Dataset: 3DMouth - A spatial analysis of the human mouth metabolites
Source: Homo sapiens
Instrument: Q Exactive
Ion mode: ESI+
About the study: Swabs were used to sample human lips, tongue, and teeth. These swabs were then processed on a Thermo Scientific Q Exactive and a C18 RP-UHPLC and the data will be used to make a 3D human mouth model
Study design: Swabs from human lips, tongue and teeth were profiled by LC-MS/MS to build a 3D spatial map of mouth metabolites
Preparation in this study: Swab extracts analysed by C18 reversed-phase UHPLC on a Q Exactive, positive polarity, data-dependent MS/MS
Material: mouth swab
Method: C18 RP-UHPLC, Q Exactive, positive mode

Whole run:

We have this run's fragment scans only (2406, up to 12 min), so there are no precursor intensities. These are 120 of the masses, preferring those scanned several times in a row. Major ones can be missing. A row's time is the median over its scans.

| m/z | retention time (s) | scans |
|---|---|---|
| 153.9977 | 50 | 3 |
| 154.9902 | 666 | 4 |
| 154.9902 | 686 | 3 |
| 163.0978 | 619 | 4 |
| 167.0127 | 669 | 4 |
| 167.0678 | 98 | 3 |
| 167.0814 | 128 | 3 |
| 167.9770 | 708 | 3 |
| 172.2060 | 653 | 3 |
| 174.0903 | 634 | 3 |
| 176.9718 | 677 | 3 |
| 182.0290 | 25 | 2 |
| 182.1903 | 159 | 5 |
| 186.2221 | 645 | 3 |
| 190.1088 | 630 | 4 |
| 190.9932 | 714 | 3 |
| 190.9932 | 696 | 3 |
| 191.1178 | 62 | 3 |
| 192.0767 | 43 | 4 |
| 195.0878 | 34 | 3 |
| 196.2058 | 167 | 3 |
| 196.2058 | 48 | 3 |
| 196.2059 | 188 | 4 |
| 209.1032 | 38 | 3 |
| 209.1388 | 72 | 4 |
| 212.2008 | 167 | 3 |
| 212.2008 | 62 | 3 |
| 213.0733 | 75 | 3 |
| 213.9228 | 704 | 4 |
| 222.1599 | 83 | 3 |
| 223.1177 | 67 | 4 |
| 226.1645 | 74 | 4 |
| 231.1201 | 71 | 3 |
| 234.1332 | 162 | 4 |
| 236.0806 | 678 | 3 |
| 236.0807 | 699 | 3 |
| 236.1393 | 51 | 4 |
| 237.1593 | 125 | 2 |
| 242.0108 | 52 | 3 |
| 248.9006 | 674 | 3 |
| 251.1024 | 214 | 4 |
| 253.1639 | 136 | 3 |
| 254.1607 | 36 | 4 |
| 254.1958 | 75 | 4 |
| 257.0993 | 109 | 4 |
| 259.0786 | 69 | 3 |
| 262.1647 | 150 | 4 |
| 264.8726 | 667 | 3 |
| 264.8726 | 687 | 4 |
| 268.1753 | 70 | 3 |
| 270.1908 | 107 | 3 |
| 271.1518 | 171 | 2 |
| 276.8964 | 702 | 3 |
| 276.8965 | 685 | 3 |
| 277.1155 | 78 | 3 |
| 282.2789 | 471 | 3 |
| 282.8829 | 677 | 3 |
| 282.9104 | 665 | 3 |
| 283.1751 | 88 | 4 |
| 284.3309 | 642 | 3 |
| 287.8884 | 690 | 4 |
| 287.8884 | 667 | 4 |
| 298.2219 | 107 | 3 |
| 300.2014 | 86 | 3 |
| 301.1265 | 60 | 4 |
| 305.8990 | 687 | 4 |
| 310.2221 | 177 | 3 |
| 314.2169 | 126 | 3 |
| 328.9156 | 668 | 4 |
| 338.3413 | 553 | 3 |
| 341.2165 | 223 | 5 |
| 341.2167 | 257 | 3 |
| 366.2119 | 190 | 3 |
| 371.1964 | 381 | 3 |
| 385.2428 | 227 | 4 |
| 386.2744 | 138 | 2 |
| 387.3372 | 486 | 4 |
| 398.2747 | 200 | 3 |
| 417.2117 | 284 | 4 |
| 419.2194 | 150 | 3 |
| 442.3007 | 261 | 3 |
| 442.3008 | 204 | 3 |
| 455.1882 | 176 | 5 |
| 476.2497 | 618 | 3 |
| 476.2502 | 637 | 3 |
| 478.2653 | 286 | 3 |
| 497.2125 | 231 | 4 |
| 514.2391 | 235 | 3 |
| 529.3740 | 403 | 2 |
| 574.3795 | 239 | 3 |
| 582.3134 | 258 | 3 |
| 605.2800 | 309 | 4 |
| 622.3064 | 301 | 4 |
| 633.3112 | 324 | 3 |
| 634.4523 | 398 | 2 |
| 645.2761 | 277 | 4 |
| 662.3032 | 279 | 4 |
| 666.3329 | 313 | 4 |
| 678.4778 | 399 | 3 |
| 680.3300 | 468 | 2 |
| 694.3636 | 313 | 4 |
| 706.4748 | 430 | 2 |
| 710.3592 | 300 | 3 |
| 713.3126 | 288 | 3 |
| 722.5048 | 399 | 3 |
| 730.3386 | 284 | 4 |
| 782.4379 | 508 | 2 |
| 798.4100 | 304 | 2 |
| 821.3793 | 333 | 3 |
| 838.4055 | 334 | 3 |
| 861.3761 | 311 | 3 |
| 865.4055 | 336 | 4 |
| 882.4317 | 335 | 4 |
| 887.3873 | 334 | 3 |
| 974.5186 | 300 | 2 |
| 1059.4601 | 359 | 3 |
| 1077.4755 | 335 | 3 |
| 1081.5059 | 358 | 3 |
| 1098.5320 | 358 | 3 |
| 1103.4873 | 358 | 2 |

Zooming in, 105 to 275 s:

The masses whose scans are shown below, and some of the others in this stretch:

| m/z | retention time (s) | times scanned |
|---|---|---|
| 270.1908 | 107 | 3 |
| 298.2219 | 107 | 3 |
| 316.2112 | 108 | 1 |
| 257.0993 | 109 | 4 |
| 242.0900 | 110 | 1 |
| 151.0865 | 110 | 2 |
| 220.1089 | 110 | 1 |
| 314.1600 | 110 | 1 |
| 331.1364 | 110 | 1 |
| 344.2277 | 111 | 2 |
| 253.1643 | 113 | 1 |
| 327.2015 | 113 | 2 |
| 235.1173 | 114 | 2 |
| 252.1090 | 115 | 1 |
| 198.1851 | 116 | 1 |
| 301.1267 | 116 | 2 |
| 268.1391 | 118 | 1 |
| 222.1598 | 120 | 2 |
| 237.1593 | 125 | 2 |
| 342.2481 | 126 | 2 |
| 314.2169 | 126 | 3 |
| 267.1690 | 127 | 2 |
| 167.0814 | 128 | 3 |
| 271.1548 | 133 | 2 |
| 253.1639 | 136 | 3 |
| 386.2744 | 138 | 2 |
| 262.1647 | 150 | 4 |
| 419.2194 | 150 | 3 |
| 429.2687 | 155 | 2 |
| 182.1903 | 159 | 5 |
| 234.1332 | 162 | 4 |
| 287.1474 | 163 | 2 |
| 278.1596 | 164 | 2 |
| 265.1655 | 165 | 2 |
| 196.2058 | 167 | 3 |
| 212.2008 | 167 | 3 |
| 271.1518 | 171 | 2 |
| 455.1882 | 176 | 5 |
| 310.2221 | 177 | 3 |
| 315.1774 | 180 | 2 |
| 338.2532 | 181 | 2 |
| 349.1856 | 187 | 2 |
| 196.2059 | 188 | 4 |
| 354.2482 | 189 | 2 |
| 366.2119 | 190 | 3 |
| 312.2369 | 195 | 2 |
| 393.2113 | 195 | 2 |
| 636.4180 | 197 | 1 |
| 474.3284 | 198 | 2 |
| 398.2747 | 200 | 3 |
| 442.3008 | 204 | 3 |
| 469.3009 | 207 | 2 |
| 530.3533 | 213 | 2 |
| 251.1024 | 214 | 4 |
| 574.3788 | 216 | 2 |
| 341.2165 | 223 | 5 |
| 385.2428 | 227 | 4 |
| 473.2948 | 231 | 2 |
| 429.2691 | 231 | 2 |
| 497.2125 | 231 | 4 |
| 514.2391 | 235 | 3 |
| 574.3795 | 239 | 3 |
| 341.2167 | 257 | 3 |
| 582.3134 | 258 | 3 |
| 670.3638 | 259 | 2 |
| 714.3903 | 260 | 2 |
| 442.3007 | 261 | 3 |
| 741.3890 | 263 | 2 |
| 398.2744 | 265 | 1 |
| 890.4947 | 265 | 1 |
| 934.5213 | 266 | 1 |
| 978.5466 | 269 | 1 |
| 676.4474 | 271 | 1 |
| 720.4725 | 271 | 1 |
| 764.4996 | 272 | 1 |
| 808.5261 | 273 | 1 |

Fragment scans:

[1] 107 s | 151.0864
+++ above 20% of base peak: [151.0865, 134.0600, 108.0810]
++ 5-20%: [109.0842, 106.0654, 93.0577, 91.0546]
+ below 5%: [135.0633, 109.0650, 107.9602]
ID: The ion is C8H11N2O+.
Fragment ions: m/z 91.0546 C7H7+ | m/z 106.0654 C7H8N+ | m/z 108.0810 C7H10N+ | m/z 109.0650 C7H9O+ | m/z 134.0600 C8H8NO+ | m/z 151.0865 C8H11N2O+ precursor

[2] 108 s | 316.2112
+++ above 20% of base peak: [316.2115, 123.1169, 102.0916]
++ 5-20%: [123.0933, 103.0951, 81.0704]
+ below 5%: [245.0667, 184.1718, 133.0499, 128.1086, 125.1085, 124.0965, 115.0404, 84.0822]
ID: C16H30NO5+; most likely C16H29NO5 as [M+H]+. No structure assigned.
Fragment ions: m/z 81.0704 C6H9+ | m/z 84.0822 C5H10N+ | m/z 102.0916 C5H12NO+ | m/z 123.1169 C9H15+ | m/z 128.1086 C7H14NO+ | m/z 316.2115 C16H30NO5+ precursor
Chance of each structure for C16H29NO5 [M+H]+: COC(=O)CCC(=O)OCCN1C(C)(C)CC(O)CC1(C)C 0.11 | CC1(C)CC(OC(=O)CCCC(=O)O)CC(C)(C)N1CCO (in silico) 0.03 | COC(=O)CCC(=O)OC1CC(C)(C)N(CCO)C(C)(C)C1 (in silico) 0.03 | none of these 0.83

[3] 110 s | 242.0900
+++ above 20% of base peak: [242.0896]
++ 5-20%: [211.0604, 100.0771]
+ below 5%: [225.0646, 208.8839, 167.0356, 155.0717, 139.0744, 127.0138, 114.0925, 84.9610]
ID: The ion is C11H13N3NaO2+. This ion alone may not settle the call.
Fragment ions: m/z 100.0771 C5H10NO+ | m/z 225.0646 C11H10N2NaO2+ | m/z 242.0896 C11H13N3NaO2+ precursor

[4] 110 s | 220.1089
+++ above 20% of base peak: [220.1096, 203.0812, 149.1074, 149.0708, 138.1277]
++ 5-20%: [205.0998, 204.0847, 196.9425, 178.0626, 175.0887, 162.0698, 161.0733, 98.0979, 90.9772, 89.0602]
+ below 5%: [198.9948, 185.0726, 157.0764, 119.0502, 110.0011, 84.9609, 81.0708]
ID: The ion is C11H14N3O2+. This scan alone may not settle the call.
Fragment ions: m/z 119.0502 C8H7O+ | m/z 149.0708 C8H9N2O+ | m/z 149.1074 C9H13N2+ | m/z 161.0733 C9H9N2O+ | m/z 175.0887 C10H11N2O+ | m/z 178.0626 C8H8N3O2+ | m/z 203.0812 C11H11N2O2+ | m/z 220.1096 C11H14N3O2+ precursor

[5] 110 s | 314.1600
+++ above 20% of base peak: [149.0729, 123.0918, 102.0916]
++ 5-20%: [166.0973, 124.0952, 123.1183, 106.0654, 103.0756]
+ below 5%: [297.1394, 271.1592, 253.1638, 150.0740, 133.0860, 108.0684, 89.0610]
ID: Ion formula probably C16H20N5O2+. This scan alone may not settle the call.
Fragment ions: m/z 102.0916 C5H12NO+ | m/z 103.0756 C5H11O2+ | m/z 106.0654 C7H8N+ | m/z 123.0918 C7H11N2+ | m/z 123.1183 C9H15+ | m/z 149.0729 C8H9N2O+ | m/z 166.0973 C8H12N3O+

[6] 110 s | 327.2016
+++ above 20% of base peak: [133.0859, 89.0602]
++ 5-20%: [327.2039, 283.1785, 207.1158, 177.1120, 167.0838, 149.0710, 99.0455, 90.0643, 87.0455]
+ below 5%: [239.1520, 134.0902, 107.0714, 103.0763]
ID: heptaethylene glycol, OCCOCCOCCOCCOCCOCCOCCO; C14H30O8, [M+H]+. No standard was run.
Fragment ions: m/z 87.0455 C4H7O2+ | m/z 89.0602 C4H9O2+ | m/z 99.0455 C5H7O2+ | m/z 177.1120 C8H17O4+ | m/z 283.1785 C12H27O7+ | m/z 327.2039 C14H31O8+ precursor
Chance of each structure for C14H30O8 [M+H]+: heptaethylene glycol, OCCOCCOCCOCCOCCOCCOCCO 0.97 | none of these 0.03

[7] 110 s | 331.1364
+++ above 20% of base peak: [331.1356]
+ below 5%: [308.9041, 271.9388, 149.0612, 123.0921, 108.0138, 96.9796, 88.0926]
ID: Ion formula probably C13H24NaO8+. This ion alone may not settle the call.

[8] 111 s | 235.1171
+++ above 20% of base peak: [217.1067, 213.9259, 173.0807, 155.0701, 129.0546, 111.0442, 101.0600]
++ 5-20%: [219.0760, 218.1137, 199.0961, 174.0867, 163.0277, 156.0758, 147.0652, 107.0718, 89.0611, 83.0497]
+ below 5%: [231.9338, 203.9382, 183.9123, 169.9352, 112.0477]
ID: C10H19O6+; most likely C10H18O6 as [M+H]+. No structure assigned.
Fragment ions: m/z 83.0497 C5H7O+ | m/z 89.0611 C4H9O2+ | m/z 101.0600 C5H9O2+ | m/z 107.0718 C4H11O3+ | m/z 111.0442 C6H7O2+ | m/z 129.0546 C6H9O3+ | m/z 147.0652 C6H11O4+ | m/z 173.0807 C8H13O4+ | m/z 199.0961 C10H15O4+ | m/z 217.1067 C10H17O5+
Chance of each structure for C10H18O6 [M+H]+: 6-[2-(2-hydroxyethoxy)ethoxy]-6-oxohexanoic acid, O=C(O)CCCCC(=O)OCCOCCO 0.51 | bis(2-hydroxyethyl) hexanedioate, O=C(CCCCC(=O)OCCO)OCCO 0.18 | none of these 0.31

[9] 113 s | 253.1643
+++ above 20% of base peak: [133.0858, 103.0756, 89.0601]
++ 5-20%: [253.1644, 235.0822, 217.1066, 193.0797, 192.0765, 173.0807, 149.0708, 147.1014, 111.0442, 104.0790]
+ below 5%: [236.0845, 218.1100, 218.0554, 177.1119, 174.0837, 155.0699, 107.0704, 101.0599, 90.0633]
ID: C11H25O6+; most likely C11H24O6 as [M+H]+. No structure assigned.
Fragment ions: m/z 89.0601 C4H9O2+ | m/z 103.0756 C5H11O2+ | m/z 111.0442 C6H7O2+ | m/z 147.1014 C7H15O3+ | m/z 173.0807 C8H13O4+ | m/z 177.1119 C8H17O4+ | m/z 253.1644 C11H25O6+ precursor
Chance of each structure for C11H24O6 [M+H]+: 2,5,8,11,14-Pentaoxahexadecan-16-ol, COCCOCCOCCOCCOCCO 0.19 | none of these 0.81

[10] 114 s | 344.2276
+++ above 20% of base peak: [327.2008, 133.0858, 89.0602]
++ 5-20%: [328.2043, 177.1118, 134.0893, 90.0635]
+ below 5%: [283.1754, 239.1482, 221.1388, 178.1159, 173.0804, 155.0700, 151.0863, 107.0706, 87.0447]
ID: Appears at about the same time as scan 6, and together they fit one molecule, C14H30O8, as [M+H]+ there and [M+NH4]+ here. heptaethylene glycol, OCCOCCOCCOCCOCCOCCOCCO; C14H30O8, [M+NH4]+. No standard was run.
Fragment ions: m/z 89.0602 C4H9O2+ | m/z 177.1118 C8H17O4+ | m/z 239.1482 C10H23O6+ | m/z 327.2008 C14H31O8+
Chance of each structure for C14H30O8 [M+NH4]+: heptaethylene glycol, OCCOCCOCCOCCOCCOCCOCCO 0.96 | none of these 0.04

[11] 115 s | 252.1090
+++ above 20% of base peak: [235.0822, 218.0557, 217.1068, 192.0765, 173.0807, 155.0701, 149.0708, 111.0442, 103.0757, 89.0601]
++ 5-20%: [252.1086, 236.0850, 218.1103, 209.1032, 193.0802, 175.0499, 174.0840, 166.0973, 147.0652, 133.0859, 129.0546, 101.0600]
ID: C10H14N5O3+; most likely C10H13N5O3 as [M+H]+. No structure assigned.
Fragment ions: m/z 89.0601 C4H9O2+ | m/z 101.0600 C5H9O2+ | m/z 103.0757 C5H11O2+ | m/z 111.0442 C6H7O2+ | m/z 129.0546 C6H9O3+ | m/z 149.0708 C8H9N2O+ | m/z 166.0973 C8H12N3O+ | m/z 175.0499 C9H7N2O2+ | m/z 192.0765 C9H10N3O2+ | m/z 209.1032 C9H13N4O2+ | m/z 235.0822 C10H11N4O3+ | m/z 252.1086 C10H14N5O3+ precursor

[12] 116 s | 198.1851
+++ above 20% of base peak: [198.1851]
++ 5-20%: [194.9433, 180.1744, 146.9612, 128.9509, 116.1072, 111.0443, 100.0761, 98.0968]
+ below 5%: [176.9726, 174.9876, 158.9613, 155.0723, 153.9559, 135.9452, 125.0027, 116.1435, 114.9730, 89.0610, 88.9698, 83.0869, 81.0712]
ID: C12H24NO+; most likely C12H23NO as [M+H]+. No structure assigned.
Fragment ions: m/z 81.0712 C6H9+ | m/z 83.0869 C6H11+ | m/z 98.0968 C6H12N+ | m/z 100.0761 C5H10NO+ | m/z 116.1072 C6H14NO+ | m/z 116.1435 C7H18N+ | m/z 180.1744 C12H22N+ | m/z 198.1851 C12H24NO+ precursor
Chance of each structure for C12H23NO [M+H]+: 2-(cyclohexylamino)cyclohexan-1-ol, OC1CCCCC1NC1CCCCC1 0.24 | none of these 0.76

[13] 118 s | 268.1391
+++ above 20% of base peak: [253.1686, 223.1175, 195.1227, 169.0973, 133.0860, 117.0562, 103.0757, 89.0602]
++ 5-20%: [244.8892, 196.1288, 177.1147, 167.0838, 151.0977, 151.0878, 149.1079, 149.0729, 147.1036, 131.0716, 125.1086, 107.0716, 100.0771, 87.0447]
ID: C10H22NO7+; most likely C10H18O7 as [M+NH4]+. No structure assigned.
Fragment ions: m/z 87.0447 C4H7O2+ | m/z 89.0602 C4H9O2+ | m/z 103.0757 C5H11O2+ | m/z 107.0716 C4H11O3+ | m/z 117.0562 C5H9O3+ | m/z 131.0716 C6H11O3+ | m/z 147.1036 C7H15O3+ | m/z 151.0977 C6H15O4+ | m/z 177.1147 C8H17O4+ | m/z 195.1227 C8H19O5+ | m/z 223.1175 C9H19O6+

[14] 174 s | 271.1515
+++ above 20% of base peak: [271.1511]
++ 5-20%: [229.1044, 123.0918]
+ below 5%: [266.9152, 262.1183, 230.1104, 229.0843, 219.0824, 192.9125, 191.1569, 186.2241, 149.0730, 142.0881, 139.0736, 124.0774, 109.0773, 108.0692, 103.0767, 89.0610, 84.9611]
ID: Ion formula probably C12H24NaO5+. This ion alone may not settle the call.

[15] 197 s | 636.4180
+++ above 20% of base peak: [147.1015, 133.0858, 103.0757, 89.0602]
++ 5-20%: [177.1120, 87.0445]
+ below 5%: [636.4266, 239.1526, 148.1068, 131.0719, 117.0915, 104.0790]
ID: C28H62NO14+; most likely C28H58O14 as [M+NH4]+. No structure assigned.
Fragment ions: m/z 87.0445 C4H7O2+ | m/z 89.0602 C4H9O2+ | m/z 103.0757 C5H11O2+ | m/z 117.0915 C6H13O2+ | m/z 147.1015 C7H15O3+ | m/z 177.1120 C8H17O4+ | m/z 636.4266 C28H62NO14+ precursor
Chance of each structure for C28H58O14 [M+NH4]+: COCCOCCOCCOCCOCCOCCOCCOCCOCCOCCOCCOCCOCCOC 0.49 | none of these 0.51

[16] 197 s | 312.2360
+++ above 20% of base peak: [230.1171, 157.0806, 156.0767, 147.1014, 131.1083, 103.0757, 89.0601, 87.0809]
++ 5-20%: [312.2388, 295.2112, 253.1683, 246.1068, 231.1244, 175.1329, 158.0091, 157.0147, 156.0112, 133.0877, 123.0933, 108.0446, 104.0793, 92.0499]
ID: C14H34NO6+; most likely C14H30O6 as [M+NH4]+. No structure assigned. This scan alone may not settle the call.
Fragment ions: m/z 87.0809 C5H11O+ | m/z 89.0601 C4H9O2+ | m/z 103.0757 C5H11O2+ | m/z 131.1083 C7H15O2+ | m/z 147.1014 C7H15O3+ | m/z 253.1683 C11H25O6+ | m/z 295.2112 C14H31O6+ | m/z 312.2388 C14H34NO6+ precursor
Chance of each structure for C14H30O6 [M+NH4]+: CCCOCCOCCOCCOCCOCCOC 0.21 | COCCOCCOCCOCCOCCOC(C)C 0.05 | none of these 0.74

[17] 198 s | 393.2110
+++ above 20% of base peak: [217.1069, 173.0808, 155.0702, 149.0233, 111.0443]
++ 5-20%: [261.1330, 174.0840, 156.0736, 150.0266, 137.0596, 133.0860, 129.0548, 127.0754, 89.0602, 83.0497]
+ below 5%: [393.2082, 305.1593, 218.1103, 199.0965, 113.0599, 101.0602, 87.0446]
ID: C18H33O9+; most likely C18H32O9 as [M+H]+. No structure assigned.
Fragment ions: m/z 83.0497 C5H7O+ | m/z 87.0446 C4H7O2+ | m/z 89.0602 C4H9O2+ | m/z 101.0602 C5H9O2+ | m/z 111.0443 C6H7O2+ | m/z 127.0754 C7H11O2+ | m/z 129.0548 C6H9O3+ | m/z 137.0596 C8H9O2+ | m/z 149.0233 C8H5O3+ | m/z 173.0808 C8H13O4+ | m/z 217.1069 C10H17O5+ | m/z 261.1330 C12H21O6+ | m/z 305.1593 C14H25O7+

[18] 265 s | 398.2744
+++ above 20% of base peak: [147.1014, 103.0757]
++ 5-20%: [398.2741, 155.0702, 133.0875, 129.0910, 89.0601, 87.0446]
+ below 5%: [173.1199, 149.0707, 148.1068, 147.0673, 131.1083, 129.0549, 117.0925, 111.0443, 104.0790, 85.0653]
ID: [M+NH4]+ of C18H36O8; best candidate, uncertain: C=CCOCCOCCOCCOCCOCCOCCOCCOC. Likely class: Organooxygen compounds. This scan alone may not settle the call.
Fragment ions: m/z 85.0653 C5H9O+ | m/z 87.0446 C4H7O2+ | m/z 89.0601 C4H9O2+ | m/z 103.0757 C5H11O2+ | m/z 129.0910 C7H13O2+ | m/z 147.1014 C7H15O3+ | m/z 398.2741 C18H40NO8+ precursor
Chance of each structure for C18H36O8 [M+NH4]+: C=CCOCCOCCOCCOCCOCCOCCOCCOC 0.62 | none of these 0.38

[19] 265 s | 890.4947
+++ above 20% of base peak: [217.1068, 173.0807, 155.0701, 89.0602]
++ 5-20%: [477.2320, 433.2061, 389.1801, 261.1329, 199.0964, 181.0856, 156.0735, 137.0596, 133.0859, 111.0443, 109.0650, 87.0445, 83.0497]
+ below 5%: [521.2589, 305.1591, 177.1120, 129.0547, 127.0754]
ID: Ion formula probably C40H76NO20+.
Fragment ions: m/z 83.0497 C5H7O+ | m/z 87.0445 C4H7O2+ | m/z 89.0602 C4H9O2+ | m/z 109.0650 C7H9O+ | m/z 111.0443 C6H7O2+ | m/z 127.0754 C7H11O2+ | m/z 129.0547 C6H9O3+ | m/z 137.0596 C8H9O2+ | m/z 173.0807 C8H13O4+ | m/z 181.0856 C10H13O3+ | m/z 199.0964 C10H15O4+ | m/z 217.1068 C10H17O5+ | m/z 261.1329 C12H21O6+

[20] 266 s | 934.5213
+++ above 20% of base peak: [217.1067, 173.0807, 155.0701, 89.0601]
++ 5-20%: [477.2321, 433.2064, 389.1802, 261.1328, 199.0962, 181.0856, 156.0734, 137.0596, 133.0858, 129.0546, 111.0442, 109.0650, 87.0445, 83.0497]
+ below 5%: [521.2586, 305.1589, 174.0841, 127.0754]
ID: Low-mass fragments fit 89.0601 C4H9O2+, 87.0445 C4H7O2+. Often a marker: 89.0601 (polyethylene glycol unit); isomers are possible.

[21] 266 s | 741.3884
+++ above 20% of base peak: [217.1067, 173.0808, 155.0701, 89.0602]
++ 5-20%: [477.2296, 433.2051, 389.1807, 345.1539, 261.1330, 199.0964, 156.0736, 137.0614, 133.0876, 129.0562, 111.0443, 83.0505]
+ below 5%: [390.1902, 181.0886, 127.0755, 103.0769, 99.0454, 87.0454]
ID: Ranked ion formulas (unconfirmed): C41H57O12+ 0.16. Low-mass fragments fit 89.0602 C4H9O2+. Often a marker: 89.0602 (polyethylene glycol unit); isomers are possible.

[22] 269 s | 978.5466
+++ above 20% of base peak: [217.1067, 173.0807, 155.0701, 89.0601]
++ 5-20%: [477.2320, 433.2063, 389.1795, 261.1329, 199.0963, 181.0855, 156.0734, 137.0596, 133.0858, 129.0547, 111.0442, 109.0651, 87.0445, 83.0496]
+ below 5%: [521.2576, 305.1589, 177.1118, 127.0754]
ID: Low-mass fragments fit 89.0601 C4H9O2+, 87.0445 C4H7O2+. Often a marker: 89.0601 (polyethylene glycol unit); isomers are possible.

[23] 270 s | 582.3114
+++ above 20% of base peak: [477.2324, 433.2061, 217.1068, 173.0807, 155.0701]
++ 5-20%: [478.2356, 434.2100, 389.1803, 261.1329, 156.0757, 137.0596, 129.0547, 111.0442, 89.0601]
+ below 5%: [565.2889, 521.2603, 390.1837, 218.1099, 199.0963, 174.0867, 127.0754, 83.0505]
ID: Ion formula probably C26H48NO13+.
Fragment ions: m/z 83.0505 C5H7O+ | m/z 89.0601 C4H9O2+ | m/z 111.0442 C6H7O2+ | m/z 129.0547 C6H9O3+ | m/z 137.0596 C8H9O2+ | m/z 173.0807 C8H13O4+ | m/z 217.1068 C10H17O5+ | m/z 261.1329 C12H21O6+ | m/z 389.1803 C18H29O9+ | m/z 433.2061 C20H33O10+ | m/z 477.2324 C22H37O11+

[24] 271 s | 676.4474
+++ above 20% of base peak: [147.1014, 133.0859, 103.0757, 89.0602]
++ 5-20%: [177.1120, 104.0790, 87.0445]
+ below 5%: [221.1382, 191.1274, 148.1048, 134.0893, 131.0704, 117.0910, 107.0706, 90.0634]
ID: C31H66NO14+; most likely C31H62O14 as [M+NH4]+. No structure assigned.
Fragment ions: m/z 87.0445 C4H7O2+ | m/z 89.0602 C4H9O2+ | m/z 103.0757 C5H11O2+ | m/z 147.1014 C7H15O3+ | m/z 177.1120 C8H17O4+

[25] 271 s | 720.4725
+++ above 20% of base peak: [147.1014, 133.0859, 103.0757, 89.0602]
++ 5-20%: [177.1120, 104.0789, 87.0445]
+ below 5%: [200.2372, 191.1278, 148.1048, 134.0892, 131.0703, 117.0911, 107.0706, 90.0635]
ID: C33H70NO15+; most likely C33H66O15 as [M+NH4]+. No structure assigned.
Fragment ions: m/z 87.0445 C4H7O2+ | m/z 89.0602 C4H9O2+ | m/z 103.0757 C5H11O2+ | m/z 147.1014 C7H15O3+ | m/z 177.1120 C8H17O4+

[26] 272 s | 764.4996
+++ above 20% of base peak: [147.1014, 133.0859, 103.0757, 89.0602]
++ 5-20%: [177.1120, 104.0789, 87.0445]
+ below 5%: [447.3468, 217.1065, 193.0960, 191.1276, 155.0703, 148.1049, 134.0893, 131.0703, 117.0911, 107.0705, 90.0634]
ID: Low-mass fragments fit 89.0602 C4H9O2+, 87.0445 C4H7O2+. Often a marker: 89.0602 (polyethylene glycol unit); isomers are possible.

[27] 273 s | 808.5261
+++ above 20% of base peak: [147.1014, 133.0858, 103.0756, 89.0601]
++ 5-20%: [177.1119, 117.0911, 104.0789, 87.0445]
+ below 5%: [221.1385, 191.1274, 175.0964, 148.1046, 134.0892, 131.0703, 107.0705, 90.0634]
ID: Low-mass fragments fit 89.0601 C4H9O2+, 87.0445 C4H7O2+. Often a marker: 89.0601 (polyethylene glycol unit); isomers are possible.

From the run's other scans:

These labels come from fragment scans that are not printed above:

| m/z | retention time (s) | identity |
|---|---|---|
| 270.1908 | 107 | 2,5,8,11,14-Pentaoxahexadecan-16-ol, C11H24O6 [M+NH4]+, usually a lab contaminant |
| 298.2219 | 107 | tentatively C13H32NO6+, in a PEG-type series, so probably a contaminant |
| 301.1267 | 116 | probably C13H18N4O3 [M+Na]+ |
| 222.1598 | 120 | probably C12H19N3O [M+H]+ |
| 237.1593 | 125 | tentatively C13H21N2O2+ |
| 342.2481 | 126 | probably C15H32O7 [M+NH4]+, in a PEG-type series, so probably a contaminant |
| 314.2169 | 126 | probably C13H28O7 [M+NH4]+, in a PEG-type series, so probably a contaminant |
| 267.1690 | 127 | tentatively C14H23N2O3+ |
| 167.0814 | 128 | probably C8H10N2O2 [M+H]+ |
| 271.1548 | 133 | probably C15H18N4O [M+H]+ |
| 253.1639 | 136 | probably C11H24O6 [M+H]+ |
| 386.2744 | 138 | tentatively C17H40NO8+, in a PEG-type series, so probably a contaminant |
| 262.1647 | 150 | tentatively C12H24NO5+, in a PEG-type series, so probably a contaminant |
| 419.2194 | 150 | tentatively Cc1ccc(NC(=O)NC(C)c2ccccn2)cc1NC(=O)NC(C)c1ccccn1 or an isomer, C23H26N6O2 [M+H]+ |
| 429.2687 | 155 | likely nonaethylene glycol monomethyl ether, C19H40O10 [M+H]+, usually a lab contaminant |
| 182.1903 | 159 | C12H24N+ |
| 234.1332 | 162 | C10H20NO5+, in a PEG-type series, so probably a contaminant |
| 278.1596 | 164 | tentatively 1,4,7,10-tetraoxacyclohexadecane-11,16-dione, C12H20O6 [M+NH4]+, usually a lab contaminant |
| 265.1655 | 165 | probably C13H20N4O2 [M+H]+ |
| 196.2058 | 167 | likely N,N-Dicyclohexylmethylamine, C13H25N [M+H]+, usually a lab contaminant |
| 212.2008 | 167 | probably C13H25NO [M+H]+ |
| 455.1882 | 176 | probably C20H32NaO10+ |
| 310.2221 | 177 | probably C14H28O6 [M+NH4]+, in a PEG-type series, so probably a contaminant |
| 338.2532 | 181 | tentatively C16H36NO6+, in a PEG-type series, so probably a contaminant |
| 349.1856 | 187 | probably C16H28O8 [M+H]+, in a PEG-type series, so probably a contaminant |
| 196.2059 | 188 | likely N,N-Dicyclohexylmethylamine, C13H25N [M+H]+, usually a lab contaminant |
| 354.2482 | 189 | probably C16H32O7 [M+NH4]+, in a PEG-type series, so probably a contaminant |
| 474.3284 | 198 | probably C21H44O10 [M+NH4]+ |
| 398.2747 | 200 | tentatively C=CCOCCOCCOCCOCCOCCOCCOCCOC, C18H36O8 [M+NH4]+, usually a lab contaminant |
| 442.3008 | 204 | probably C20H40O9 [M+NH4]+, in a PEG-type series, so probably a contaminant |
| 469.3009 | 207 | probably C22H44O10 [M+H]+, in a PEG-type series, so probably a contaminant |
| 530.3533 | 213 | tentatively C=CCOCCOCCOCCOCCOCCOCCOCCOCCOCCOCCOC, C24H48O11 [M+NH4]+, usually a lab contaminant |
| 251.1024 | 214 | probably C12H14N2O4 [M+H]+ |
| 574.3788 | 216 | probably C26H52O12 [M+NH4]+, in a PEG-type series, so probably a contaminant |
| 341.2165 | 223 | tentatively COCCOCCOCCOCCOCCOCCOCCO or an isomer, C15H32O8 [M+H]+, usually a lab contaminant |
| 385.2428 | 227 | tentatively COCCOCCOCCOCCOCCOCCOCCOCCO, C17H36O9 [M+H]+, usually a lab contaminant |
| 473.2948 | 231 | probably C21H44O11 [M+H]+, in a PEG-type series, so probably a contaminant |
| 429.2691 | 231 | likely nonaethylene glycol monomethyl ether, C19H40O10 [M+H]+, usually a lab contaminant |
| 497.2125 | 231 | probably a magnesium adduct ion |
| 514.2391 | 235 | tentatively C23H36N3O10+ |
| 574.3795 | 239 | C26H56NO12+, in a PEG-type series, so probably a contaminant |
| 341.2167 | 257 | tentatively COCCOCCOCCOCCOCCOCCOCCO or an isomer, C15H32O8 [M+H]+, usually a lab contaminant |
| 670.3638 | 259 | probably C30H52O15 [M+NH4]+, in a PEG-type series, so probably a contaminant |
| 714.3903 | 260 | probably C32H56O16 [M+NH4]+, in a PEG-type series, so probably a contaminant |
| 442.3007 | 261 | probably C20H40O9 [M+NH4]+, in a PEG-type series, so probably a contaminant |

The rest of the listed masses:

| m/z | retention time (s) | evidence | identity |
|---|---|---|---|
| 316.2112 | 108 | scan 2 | probably C16H29NO5 [M+H]+ |
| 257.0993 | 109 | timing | probably [M+Na]+ of the molecule that gives 235.1173 (C10H18O6) |
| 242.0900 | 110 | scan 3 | probably C11H13N3NaO2+ |
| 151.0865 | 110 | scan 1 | C8H11N2O+ |
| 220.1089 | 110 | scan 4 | probably C11H14N3O2+ |
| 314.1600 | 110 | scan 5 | tentatively C16H20N5O2+ |
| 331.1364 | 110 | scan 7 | tentatively C13H24NaO8+ |
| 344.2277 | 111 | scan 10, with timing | probably [M+NH4]+ of the molecule that gives 327.2015 (heptaethylene glycol), usually a lab contaminant |
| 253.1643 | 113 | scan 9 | probably C11H24O6 [M+H]+ |
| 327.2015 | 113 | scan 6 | heptaethylene glycol, C14H30O8 [M+H]+, usually a lab contaminant |
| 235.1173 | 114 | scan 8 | probably C10H18O6 [M+H]+ |
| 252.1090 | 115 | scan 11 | probably C10H13N5O3 [M+H]+ |
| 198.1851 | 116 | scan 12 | probably C12H23NO [M+H]+ |
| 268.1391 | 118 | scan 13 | probably C10H18O7 [M+NH4]+ |
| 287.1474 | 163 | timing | probably [M+Na]+ of the molecule that gives 265.1655 (C13H20N4O2) |
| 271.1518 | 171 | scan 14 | tentatively C12H24NaO5+, in a PEG-type series, so probably a contaminant |
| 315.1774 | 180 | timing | probably [M+Na]+ of the molecule that gives 310.2221 (C14H28O6), in a PEG-type series, so probably a contaminant |
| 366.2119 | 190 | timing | probably [M+NH4]+ of the molecule that gives 349.1856 (C16H28O8), in a PEG-type series, so probably a contaminant |
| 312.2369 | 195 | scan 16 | probably C14H30O6 [M+NH4]+, in a PEG-type series, so probably a contaminant |
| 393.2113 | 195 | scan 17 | probably C18H32O9 [M+H]+, in a PEG-type series, so probably a contaminant |
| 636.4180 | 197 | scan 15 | probably C28H58O14 [M+NH4]+ |
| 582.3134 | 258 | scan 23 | tentatively C26H48NO13+, in a PEG-type series, so probably a contaminant |
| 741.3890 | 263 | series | likely an ethoxylated polymer, one of a series 44.026 Da apart in neutral mass |
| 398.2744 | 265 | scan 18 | tentatively C=CCOCCOCCOCCOCCOCCOCCOCCOC, C18H36O8 [M+NH4]+, usually a lab contaminant |
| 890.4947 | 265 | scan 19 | tentatively C40H76NO20+, in a PEG-type series, so probably a contaminant |
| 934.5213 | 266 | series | likely an ethoxylated polymer, one of a series 44.026 Da apart in neutral mass |
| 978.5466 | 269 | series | likely an ethoxylated polymer, one of a series 44.026 Da apart in neutral mass |
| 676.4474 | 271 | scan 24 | probably C31H62O14 [M+NH4]+, in a PEG-type series, so probably a contaminant |
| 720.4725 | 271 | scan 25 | probably C33H66O15 [M+NH4]+, in a PEG-type series, so probably a contaminant |
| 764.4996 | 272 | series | likely an ethoxylated polymer, one of a series 44.026 Da apart in neutral mass |
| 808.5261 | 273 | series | likely an ethoxylated polymer, one of a series 44.026 Da apart in neutral mass |

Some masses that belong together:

- At 113 s, 2 masses probably come from one molecule, heptaethylene glycol (C14H30O8), usually a lab contaminant: 327.2015 [M+H]+ and 344.2277 [M+NH4]+.
- At 114 s, 2 masses probably come from one molecule, C10H18O6: 235.1173 [M+H]+ and 257.0993 [M+Na]+.
- At 165 s, 2 masses probably come from one molecule, C13H20N4O2: 265.1655 [M+H]+ and 287.1474 [M+Na]+.
- At 177 s, 2 masses probably come from one molecule, C14H28O6, in a PEG-type series, so probably a contaminant: 310.2221 [M+NH4]+ and 315.1774 [M+Na]+.
- At 187 s, 2 masses probably come from one molecule, C16H28O8, in a PEG-type series, so probably a contaminant: 349.1856 [M+H]+ and 366.2119 [M+NH4]+.